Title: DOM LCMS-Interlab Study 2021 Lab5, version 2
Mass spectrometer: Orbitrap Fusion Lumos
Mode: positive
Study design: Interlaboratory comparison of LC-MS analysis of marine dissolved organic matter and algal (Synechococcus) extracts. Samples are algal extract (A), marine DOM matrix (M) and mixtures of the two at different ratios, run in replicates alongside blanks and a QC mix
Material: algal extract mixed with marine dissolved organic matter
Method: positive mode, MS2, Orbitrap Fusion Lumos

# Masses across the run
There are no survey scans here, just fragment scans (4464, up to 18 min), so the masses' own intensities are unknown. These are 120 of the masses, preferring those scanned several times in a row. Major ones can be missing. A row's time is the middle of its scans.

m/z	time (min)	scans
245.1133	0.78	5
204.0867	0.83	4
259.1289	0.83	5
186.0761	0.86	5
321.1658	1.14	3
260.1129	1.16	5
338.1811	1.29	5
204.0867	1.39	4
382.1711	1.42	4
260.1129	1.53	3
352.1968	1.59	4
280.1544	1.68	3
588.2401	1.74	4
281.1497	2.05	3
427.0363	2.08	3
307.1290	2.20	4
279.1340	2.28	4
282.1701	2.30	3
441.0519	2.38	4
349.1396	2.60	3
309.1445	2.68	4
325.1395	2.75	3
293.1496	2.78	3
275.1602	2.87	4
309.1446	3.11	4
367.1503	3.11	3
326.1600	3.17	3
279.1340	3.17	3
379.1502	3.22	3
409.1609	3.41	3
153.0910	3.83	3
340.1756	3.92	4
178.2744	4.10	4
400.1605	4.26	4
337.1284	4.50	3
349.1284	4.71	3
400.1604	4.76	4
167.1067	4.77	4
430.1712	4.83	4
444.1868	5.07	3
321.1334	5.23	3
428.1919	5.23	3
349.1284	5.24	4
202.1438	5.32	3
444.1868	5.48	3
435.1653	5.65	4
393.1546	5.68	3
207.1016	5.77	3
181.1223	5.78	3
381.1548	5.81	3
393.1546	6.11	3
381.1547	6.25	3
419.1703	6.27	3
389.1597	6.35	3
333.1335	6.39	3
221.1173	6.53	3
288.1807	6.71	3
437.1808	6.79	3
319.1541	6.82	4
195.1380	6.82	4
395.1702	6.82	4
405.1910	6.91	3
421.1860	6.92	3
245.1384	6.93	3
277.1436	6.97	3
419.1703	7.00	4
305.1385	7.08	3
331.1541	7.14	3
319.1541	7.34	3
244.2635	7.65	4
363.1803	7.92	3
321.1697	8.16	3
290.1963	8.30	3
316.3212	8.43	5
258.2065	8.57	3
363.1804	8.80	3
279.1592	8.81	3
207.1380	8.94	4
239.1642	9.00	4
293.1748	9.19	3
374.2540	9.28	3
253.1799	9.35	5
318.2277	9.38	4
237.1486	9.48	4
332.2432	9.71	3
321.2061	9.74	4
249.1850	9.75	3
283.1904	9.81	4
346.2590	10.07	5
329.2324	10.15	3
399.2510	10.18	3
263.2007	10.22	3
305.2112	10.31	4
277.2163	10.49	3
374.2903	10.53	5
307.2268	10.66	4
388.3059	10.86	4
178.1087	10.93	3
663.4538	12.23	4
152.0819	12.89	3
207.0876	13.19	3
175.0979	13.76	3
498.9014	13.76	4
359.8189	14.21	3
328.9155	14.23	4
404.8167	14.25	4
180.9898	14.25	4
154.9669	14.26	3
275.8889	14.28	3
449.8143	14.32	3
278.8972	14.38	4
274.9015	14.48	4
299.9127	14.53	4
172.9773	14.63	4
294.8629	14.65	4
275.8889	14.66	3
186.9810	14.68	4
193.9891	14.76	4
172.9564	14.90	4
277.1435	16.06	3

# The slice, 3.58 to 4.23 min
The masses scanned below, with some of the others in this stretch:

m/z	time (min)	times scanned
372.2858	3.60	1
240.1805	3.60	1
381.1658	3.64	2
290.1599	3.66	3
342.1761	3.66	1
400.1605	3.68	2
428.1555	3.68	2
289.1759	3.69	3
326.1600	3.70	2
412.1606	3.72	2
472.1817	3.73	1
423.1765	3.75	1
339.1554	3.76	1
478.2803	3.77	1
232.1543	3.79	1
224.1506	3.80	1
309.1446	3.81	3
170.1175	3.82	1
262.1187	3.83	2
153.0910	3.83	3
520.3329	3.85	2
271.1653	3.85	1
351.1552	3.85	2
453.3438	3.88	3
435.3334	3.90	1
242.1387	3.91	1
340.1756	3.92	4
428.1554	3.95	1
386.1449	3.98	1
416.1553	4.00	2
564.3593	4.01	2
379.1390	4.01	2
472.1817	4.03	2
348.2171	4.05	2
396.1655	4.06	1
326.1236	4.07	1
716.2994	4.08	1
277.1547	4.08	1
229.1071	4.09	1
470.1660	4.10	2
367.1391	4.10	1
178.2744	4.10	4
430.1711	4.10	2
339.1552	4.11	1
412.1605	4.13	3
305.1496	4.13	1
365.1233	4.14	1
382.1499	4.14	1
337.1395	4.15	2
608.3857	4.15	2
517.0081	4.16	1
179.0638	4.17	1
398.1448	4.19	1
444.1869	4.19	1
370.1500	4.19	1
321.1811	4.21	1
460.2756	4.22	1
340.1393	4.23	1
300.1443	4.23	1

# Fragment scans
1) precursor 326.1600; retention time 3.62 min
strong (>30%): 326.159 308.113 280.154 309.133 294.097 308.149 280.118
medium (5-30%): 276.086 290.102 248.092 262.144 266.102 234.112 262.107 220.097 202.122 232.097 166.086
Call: Ion C16H24NO6+, likely [M+H]+ of C16H23NO6; structure open. (p = 0.90).
Fragment ions:
  166.086: C9H12NO2+
  202.122: C13H16NO+
  220.097: C12H14NO3+
  232.097: C13H14NO3+
  234.112: C13H16NO3+ (C3H8O3 lost)
  248.092: C13H14NO4+
  262.107: C14H16NO4+
  262.144: C15H20NO3+ (CH2O2 + H2O lost)
  266.102: C13H16NO5+ (C3H8O lost)
  280.118: C14H18NO5+ (C2H6O lost)
  280.154: C15H22NO4+ (CH2O2 lost)
  308.149: C16H22NO5+ (H2O lost)
  309.133: C16H21O6+ (NH3 lost)
  326.159: C16H24NO6+ precursor

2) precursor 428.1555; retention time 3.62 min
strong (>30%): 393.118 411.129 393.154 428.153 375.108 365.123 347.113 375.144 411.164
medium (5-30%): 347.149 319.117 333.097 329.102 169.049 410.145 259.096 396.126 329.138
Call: Ion formula C19H26NO10+; adduct and structure open. (p = 0.98).
Fragment ions:
  169.049: C8H9O4+
  259.096: C15H15O4+
  319.117: C17H19O6+
  329.102: C18H17O6+
  333.097: C17H17O7+
  347.113: C18H19O7+
  365.123: C18H21O8+ (CH5NO2 lost)
  375.108: C19H19O8+ (2 H2O + NH3 lost)
  393.118: C19H21O9+ (H2O + NH3 lost)
  411.129: C19H23O10+ (NH3 lost)
  428.153: C19H26NO10+ precursor

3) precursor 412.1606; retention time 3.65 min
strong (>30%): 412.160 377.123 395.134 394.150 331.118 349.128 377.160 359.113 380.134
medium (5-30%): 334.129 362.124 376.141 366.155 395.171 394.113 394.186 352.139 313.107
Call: Ion formula C19H26NO9+; adduct and structure open. (p = 0.98).
Fragment ions:
  313.107: C18H17O5+
  331.118: C18H19O6+
  334.129: C17H20NO6+ (C2H6O3 lost)
  349.128: C18H21O7+ (CH5NO2 lost)
  352.139: C17H22NO7+ (C2H4O2 lost)
  359.113: C19H19O7+ (2 H2O + NH3 lost)
  362.124: C18H20NO7+
  366.155: C18H24NO7+ (CH2O2 lost)
  377.123: C19H21O8+ (H2O + NH3 lost)
  380.134: C18H22NO8+ (CH4O lost)
  412.160: C19H26NO9+ precursor

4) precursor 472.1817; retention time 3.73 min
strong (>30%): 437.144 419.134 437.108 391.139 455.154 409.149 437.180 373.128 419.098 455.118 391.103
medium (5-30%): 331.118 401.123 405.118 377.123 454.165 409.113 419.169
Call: Losses from the precursor: NH3 to 455.154, H2O + NH3 to 437.144. Formula: undetermined. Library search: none.

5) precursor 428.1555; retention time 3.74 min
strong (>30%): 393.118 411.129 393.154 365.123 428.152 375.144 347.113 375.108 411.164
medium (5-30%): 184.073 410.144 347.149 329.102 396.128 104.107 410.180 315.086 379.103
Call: Ion formula C19H26NO10+; adduct and structure open. (p = 0.99).
Fragment ions:
  315.086: C17H15O6+
  329.102: C18H17O6+
  347.113: C18H19O7+
  365.123: C18H21O8+ (CH5NO2 lost)
  375.108: C19H19O8+ (2 H2O + NH3 lost)
  393.118: C19H21O9+ (H2O + NH3 lost)
  396.128: C18H22NO9+ (CH4O lost)
  410.144: C19H24NO9+ (H2O lost)
  411.129: C19H23O10+ (NH3 lost)
  428.152: C19H26NO10+ precursor

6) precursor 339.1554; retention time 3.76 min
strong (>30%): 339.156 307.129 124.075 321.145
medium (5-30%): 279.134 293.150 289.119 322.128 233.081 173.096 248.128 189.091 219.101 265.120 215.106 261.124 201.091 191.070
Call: Best ion formula, uncertain: C16H23N2O6+. (p = 0.65).
Fragment ions:
  124.075: C7H10NO+
  173.096: C12H13O+
  189.091: C12H13O2+
  191.070: C11H11O3+
  201.091: C13H13O2+
  215.106: C14H15O2+
  219.101: C13H15O3+
  233.081: C13H13O4+
  248.128: C14H18NO3+ (C2H5NO3 lost)
  279.134: C14H19N2O4+ (C2H4O2 lost)
  289.119: C15H17N2O4+
  293.150: C15H21N2O4+ (CH2O2 lost)
  307.129: C15H19N2O5+ (CH4O lost)
  321.145: C16H21N2O5+ (H2O lost)
  322.128: C16H20NO6+ (NH3 lost)
  339.156: C16H23N2O6+ precursor

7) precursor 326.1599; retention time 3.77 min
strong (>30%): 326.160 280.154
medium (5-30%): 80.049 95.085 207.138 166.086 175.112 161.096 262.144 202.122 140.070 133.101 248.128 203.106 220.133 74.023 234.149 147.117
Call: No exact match. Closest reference: 3-Pyrrolidineacetic acid, 2-carboxy-4-[(1Z,3E,5R)-5-carboxy-1-methyl-1,3-hexadien-1-yl]-, (2S,3S,4S)-, CC(=CC=CC(C)C(=O)O)C1CNC(C(=O)O)C1CC(=O)O ([M+H]+ 312.1442), shifted by +14.0157 (+CH2). Ion C16H24NO6+, neutral C16H23NO6. Likely change: one more CH2 (methylated form or homolog). The link is tentative.
Fragment ions:
  80.049: C5H6N+
  95.085: C7H11+
  133.101: C10H13+
  140.070: C7H10NO2+
  147.117: C11H15+
  161.096: C11H13O+
  166.086: C9H12NO2+
  175.112: C12H15O+
  202.122: C13H16NO+
  203.106: C13H15O2+
  207.138: C13H19O2+
  220.133: C13H18NO2+
  234.149: C14H20NO2+ (C2H4O4 lost)
  248.128: C14H18NO3+ (C2H6O3 lost)
  262.144: C15H20NO3+ (CH2O2 + H2O lost)
  280.154: C15H22NO4+ (CH2O2 lost)
  326.160: C16H24NO6+ precursor

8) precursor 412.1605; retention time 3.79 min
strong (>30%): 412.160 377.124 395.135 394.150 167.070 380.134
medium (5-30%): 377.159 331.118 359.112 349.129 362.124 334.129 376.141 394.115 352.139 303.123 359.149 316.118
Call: Best ion formula, uncertain: C19H26NO9+. (p = 0.76).
Fragment ions:
  167.070: C9H11O3+
  303.123: C17H19O5+
  316.118: C17H18NO5+
  331.118: C18H19O6+
  334.129: C17H20NO6+ (C2H6O3 lost)
  349.129: C18H21O7+ (CH5NO2 lost)
  352.139: C17H22NO7+ (C2H4O2 lost)
  359.112: C19H19O7+ (2 H2O + NH3 lost)
  362.124: C18H20NO7+
  377.124: C19H21O8+ (H2O + NH3 lost)
  380.134: C18H22NO8+ (CH4O lost)
  394.150: C19H24NO8+ (H2O lost)
  412.160: C19H26NO9+ precursor

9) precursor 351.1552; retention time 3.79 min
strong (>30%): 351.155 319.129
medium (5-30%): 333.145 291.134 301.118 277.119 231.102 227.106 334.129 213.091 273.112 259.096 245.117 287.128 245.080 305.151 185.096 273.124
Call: Ion formula C17H23N2O6+; adduct and structure open. (p = 1.00).
Fragment ions:
  185.096: C13H13O+
  213.091: C14H13O2+
  227.106: C15H15O2+
  231.102: C14H15O3+
  245.080: C14H13O4+
  245.117: C15H17O3+
  259.096: C15H15O4+ (C2H8N2O2 lost)
  273.112: C16H17O4+ (CH6N2O2 lost)
  291.134: C15H19N2O4+ (C2H4O2 lost)
  301.118: C16H17N2O4+
  319.129: C16H19N2O5+ (CH4O lost)
  333.145: C17H21N2O5+ (H2O lost)
  334.129: C17H20NO6+ (NH3 lost)
  351.155: C17H23N2O6+ precursor

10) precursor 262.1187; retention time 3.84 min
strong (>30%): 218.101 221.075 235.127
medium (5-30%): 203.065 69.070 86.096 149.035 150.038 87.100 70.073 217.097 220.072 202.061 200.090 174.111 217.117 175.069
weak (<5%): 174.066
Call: Ion formula C13H16N3O3+; adduct and structure open. Some main peaks are unassigned, so the spectrum may be mixed.

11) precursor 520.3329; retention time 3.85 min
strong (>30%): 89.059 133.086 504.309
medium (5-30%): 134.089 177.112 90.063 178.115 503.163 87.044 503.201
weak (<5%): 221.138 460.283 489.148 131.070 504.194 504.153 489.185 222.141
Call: [M+NH4]+ of C22H46O12, probably undecaethylene glycol, OCCOCCOCCOCCOCCOCCOCCOCCOCCOCCOCCO. A better scan would help confirm this. (p = 0.77).
Structure candidates for C22H46O12 [M+NH4]+, most likely first:
  undecaethylene glycol, OCCOCCOCCOCCOCCOCCOCCOCCOCCOCCOCCO, p=77%
  CCOC(O)COCCOCCOCCOCCOCCOCCOCCOCCOCCO, p=4%
  not listed, p=19%
Fragment ions:
  87.044: C4H7O2+
  89.059: C4H9O2+ from *CCOCCO
  133.086: C6H13O3+ from *CCOCCOCCO
  177.112: C8H17O4+ from *CCOCCOCCOCCO

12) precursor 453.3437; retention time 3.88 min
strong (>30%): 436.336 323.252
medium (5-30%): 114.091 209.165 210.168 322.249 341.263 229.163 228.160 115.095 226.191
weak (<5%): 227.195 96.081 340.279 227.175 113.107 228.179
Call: Best ion formula, uncertain: C24H45N4O4+. Some main peaks are unassigned, so the spectrum may be mixed.

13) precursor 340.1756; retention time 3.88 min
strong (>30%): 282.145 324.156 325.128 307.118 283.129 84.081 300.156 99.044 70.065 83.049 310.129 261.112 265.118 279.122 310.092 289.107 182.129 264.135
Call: Best ion formula, uncertain: C17H26NO6+. (p = 0.51).
Fragment ions:
  83.049: C5H7O+
  99.044: C5H7O2+
  261.112: C15H17O4+
  264.135: C15H20O4+•
  279.122: C15H19O5+ (C2H7NO lost)
  282.145: C15H22O5+•
  300.156: C15H24O6+•
  310.129: C15H20NO6+ (C2H6 lost)
  324.156: C17H24O6+•

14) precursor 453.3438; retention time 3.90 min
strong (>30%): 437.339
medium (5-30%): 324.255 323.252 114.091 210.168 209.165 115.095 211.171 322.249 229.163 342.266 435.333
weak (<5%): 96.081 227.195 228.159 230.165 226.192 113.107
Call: Ion formula C24H45N4O4+; adduct and structure open. A better scan would help confirm this. Some main peaks are unassigned, so the spectrum may be mixed.

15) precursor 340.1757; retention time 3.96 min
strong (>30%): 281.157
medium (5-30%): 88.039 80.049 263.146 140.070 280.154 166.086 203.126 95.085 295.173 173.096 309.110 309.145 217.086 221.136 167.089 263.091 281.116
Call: Ion formula C17H26NO6+; adduct and structure open. A better scan would help confirm this. Some main peaks are unassigned, so the spectrum may be mixed.

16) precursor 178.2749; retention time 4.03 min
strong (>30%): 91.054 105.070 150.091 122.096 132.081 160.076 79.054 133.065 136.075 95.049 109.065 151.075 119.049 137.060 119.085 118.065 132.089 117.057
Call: Formula: undetermined. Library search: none.

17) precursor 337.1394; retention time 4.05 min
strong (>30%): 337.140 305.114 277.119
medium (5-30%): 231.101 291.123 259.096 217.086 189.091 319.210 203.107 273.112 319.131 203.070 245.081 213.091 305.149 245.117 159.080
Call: Best ion formula, uncertain: C16H21N2O6+. (p = 0.79).
Fragment ions:
  159.080: C11H11O+
  189.091: C12H13O2+
  203.070: C12H11O3+
  203.107: C13H15O2+
  213.091: C14H13O2+
  217.086: C13H13O3+
  231.101: C14H15O3+
  245.081: C14H13O4+ (C2H8N2O2 lost)
  245.117: C15H17O3+ (CH4N2O3 lost)
  259.096: C15H15O4+ (CH6N2O2 lost)
  305.114: C15H17N2O5+ (CH4O lost)
  337.140: C16H21N2O6+ precursor

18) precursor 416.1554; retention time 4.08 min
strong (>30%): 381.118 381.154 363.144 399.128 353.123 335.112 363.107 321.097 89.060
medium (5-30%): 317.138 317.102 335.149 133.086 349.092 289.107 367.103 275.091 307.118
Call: Ion C18H26NO10+, likely [M+NH4]+ of C18H22O10; structure open. A better scan would help confirm this. (p = 0.92).
Fragment ions:
  89.060: C4H9O2+
  133.086: C6H13O3+
  275.091: C15H15O5+
  289.107: C16H17O5+
  307.118: C16H19O6+
  317.102: C17H17O6+
  321.097: C16H17O7+
  335.112: C17H19O7+
  349.092: C17H17O8+
  353.123: C17H21O8+ (CH5NO2 lost)
  363.107: C18H19O8+ (2 H2O + NH3 lost)
  367.103: C17H19O9+
  381.118: C18H21O9+ (H2O + NH3 lost)
  399.128: C18H23O10+ (NH3 lost)

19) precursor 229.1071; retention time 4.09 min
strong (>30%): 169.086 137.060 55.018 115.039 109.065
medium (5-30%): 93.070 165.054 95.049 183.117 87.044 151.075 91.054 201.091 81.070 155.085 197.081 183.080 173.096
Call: Ion C11H17O5+, likely [M+H]+ of C11H16O5; structure open. (p = 0.88).
Fragment ions:
  55.018: C3H3O+
  81.070: C6H9+
  87.044: C4H7O2+
  91.054: C7H7+
  93.070: C7H9+
  95.049: C6H7O+
  109.065: C7H9O+
  115.039: C5H7O3+
  137.060: C8H9O2+ (C3H8O3 lost)
  151.075: C9H11O2+ (C2H6O3 lost)
  165.054: C9H9O3+
  169.086: C9H13O3+ (C2H4O2 lost)
  197.081: C10H13O4+ (CH4O lost)

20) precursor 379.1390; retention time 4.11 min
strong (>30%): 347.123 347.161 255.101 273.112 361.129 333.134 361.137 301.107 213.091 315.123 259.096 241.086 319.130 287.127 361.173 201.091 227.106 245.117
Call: Losses from the precursor: CH2O2 to 333.134, CH2O2 + H2O to 315.123. Formula: undetermined. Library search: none.

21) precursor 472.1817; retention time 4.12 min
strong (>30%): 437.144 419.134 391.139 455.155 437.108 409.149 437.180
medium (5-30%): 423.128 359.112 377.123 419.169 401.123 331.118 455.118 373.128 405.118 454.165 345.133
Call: Losses from the precursor: NH3 to 455.155, H2O + NH3 to 437.144. Ranked ion formulas (unconfirmed): C21H30NO11+, score 0.86. If right, neutral C21H26O11, [M+NH4]+. Under C21H30NO11+: fragments: 455.155 C21H27O11+, 437.144 C21H25O10+, 423.128 C20H23O10+, 419.134 C21H23O9+, 409.149 C20H25O9+, 405.118 C20H21O9+, 401.123 C21H21O8+, 391.139 C20H23O8+, 377.123 C19H21O8+, 373.128 C20H21O7+, 359.112 C19H19O7+, 345.133 C19H21O6+, 331.118 C18H19O6+. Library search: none.

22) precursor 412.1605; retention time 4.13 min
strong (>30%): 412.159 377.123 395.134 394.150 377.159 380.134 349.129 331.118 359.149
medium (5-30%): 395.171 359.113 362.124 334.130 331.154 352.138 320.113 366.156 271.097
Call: Best ion formula, uncertain: C19H26NO9+. (p = 0.76).
Fragment ions:
  271.097: C16H15O4+
  320.113: C16H18NO6+ (C3H8O3 lost)
  331.118: C18H19O6+
  349.129: C18H21O7+ (CH5NO2 lost)
  352.138: C17H22NO7+ (C2H4O2 lost)
  359.113: C19H19O7+ (2 H2O + NH3 lost)
  362.124: C18H20NO7+
  377.123: C19H21O8+ (H2O + NH3 lost)
  380.134: C18H22NO8+ (CH4O lost)
  394.150: C19H24NO8+ (H2O lost)
  395.134: C19H23O9+ (NH3 lost)
  412.159: C19H26NO9+ precursor

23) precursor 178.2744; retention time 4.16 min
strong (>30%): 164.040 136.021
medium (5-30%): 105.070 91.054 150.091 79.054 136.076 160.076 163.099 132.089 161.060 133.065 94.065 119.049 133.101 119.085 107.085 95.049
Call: Formula: undetermined. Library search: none.

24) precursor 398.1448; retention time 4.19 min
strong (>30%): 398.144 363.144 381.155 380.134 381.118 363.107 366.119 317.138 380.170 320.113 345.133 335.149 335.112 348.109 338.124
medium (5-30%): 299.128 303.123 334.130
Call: Best ion formula, uncertain: C18H24NO9+. (p = 0.89).
Fragment ions:
  303.123: C17H19O5+ (CH5NO4 lost)
  320.113: C16H18NO6+ (C2H6O3 lost)
  335.112: C17H19O7+ (CH5NO2 lost)
  363.107: C18H19O8+ (H2O + NH3 lost)
  366.119: C17H20NO8+ (CH4O lost)
  380.134: C18H22NO8+ (H2O lost)
  381.118: C18H21O9+ (NH3 lost)
  398.144: C18H24NO9+ precursor

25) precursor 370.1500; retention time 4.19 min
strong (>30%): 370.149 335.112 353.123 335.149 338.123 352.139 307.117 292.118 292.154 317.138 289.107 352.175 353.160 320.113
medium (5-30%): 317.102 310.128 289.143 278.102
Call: Best ion formula, uncertain: C17H24NO8+. Another ion of the same compound would help confirm this. (p = 0.81).
Fragment ions:
  278.102: C14H16NO5+ (C3H8O3 lost)
  289.107: C16H17O5+
  292.118: C15H18NO5+ (C2H6O3 lost)
  292.154: C16H22NO4+ (CH2O4 lost)
  307.117: C16H19O6+ (CH5NO2 lost)
  310.128: C15H20NO6+ (C2H4O2 lost)
  317.102: C17H17O6+ (2 H2O + NH3 lost)
  320.113: C16H18NO6+
  335.112: C17H19O7+ (H2O + NH3 lost)
  338.123: C16H20NO7+ (CH4O lost)
  352.139: C17H22NO7+ (H2O lost)
  353.123: C17H21O8+ (NH3 lost)
  370.149: C17H24NO8+ precursor

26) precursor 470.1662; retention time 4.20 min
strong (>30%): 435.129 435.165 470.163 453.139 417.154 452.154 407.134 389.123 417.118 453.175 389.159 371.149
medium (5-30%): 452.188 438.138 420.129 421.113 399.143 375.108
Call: Best ion formula, uncertain: C21H28NO11+. (p = 0.88).
Fragment ions:
  375.108: C19H19O8+
  389.123: C20H21O8+
  407.134: C20H23O9+ (CH5NO2 lost)
  417.118: C21H21O9+ (2 H2O + NH3 lost)
  420.129: C20H22NO9+
  421.113: C20H21O10+
  435.129: C21H23O10+ (H2O + NH3 lost)
  438.138: C20H24NO10+ (CH4O lost)
  452.154: C21H26NO10+ (H2O lost)
  453.139: C21H25O11+ (NH3 lost)
  470.163: C21H28NO11+ precursor

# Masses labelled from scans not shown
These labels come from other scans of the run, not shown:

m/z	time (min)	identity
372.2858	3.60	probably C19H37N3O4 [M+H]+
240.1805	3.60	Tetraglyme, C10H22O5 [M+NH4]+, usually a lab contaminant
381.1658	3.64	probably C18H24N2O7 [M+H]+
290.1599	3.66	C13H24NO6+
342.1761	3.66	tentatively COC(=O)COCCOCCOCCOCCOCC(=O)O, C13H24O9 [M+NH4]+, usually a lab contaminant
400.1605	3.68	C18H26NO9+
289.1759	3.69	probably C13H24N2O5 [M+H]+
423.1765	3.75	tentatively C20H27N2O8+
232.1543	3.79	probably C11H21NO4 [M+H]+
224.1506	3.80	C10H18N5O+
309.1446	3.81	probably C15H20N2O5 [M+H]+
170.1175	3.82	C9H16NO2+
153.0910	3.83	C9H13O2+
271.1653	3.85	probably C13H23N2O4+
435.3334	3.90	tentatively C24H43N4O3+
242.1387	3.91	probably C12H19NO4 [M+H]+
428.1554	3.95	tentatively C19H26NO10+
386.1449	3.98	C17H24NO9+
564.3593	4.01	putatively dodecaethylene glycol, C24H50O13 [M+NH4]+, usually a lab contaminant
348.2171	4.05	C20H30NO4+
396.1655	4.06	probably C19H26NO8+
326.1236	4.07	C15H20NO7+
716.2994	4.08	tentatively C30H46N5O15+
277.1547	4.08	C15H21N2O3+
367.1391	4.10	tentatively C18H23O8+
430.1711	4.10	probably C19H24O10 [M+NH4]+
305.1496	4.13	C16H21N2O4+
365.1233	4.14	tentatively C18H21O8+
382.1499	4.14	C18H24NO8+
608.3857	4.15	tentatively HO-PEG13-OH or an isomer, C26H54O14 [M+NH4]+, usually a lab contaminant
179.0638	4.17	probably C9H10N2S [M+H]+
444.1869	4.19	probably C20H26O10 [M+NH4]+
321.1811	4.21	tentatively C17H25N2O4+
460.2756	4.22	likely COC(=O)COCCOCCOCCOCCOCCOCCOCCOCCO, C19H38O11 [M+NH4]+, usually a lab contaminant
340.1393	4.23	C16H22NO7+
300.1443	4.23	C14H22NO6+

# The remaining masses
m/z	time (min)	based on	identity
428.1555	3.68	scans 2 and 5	C19H26NO10+
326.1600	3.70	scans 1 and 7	probably C16H23NO6 [M+H]+
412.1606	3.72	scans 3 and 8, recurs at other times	C19H26NO9+ (perhaps background, or a peak's tail)
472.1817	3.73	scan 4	unknown
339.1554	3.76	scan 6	tentatively C16H23N2O6+
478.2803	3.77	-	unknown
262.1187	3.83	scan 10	probably C13H16N3O3+ (the spectrum may be mixed)
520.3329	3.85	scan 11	likely undecaethylene glycol, C22H46O12 [M+NH4]+, usually a lab contaminant
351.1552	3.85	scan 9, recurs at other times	C17H23N2O6+ (perhaps background, or a peak's tail)
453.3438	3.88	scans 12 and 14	tentatively C24H45N4O4+ (the spectrum may be mixed)
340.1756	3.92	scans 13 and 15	tentatively C17H26NO6+
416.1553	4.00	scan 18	probably C18H22O10 [M+NH4]+
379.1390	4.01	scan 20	unknown
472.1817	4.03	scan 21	unknown
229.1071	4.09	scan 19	probably C11H16O5 [M+H]+
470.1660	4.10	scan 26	tentatively C21H28NO11+
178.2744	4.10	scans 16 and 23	unknown
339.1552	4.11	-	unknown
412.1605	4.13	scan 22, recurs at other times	tentatively C19H26NO9+ (perhaps background, or a peak's tail)
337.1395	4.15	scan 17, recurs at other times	tentatively C16H21N2O6+ (perhaps background, or a peak's tail)
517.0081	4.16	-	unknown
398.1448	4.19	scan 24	tentatively C18H24NO9+
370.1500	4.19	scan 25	tentatively C17H24NO8+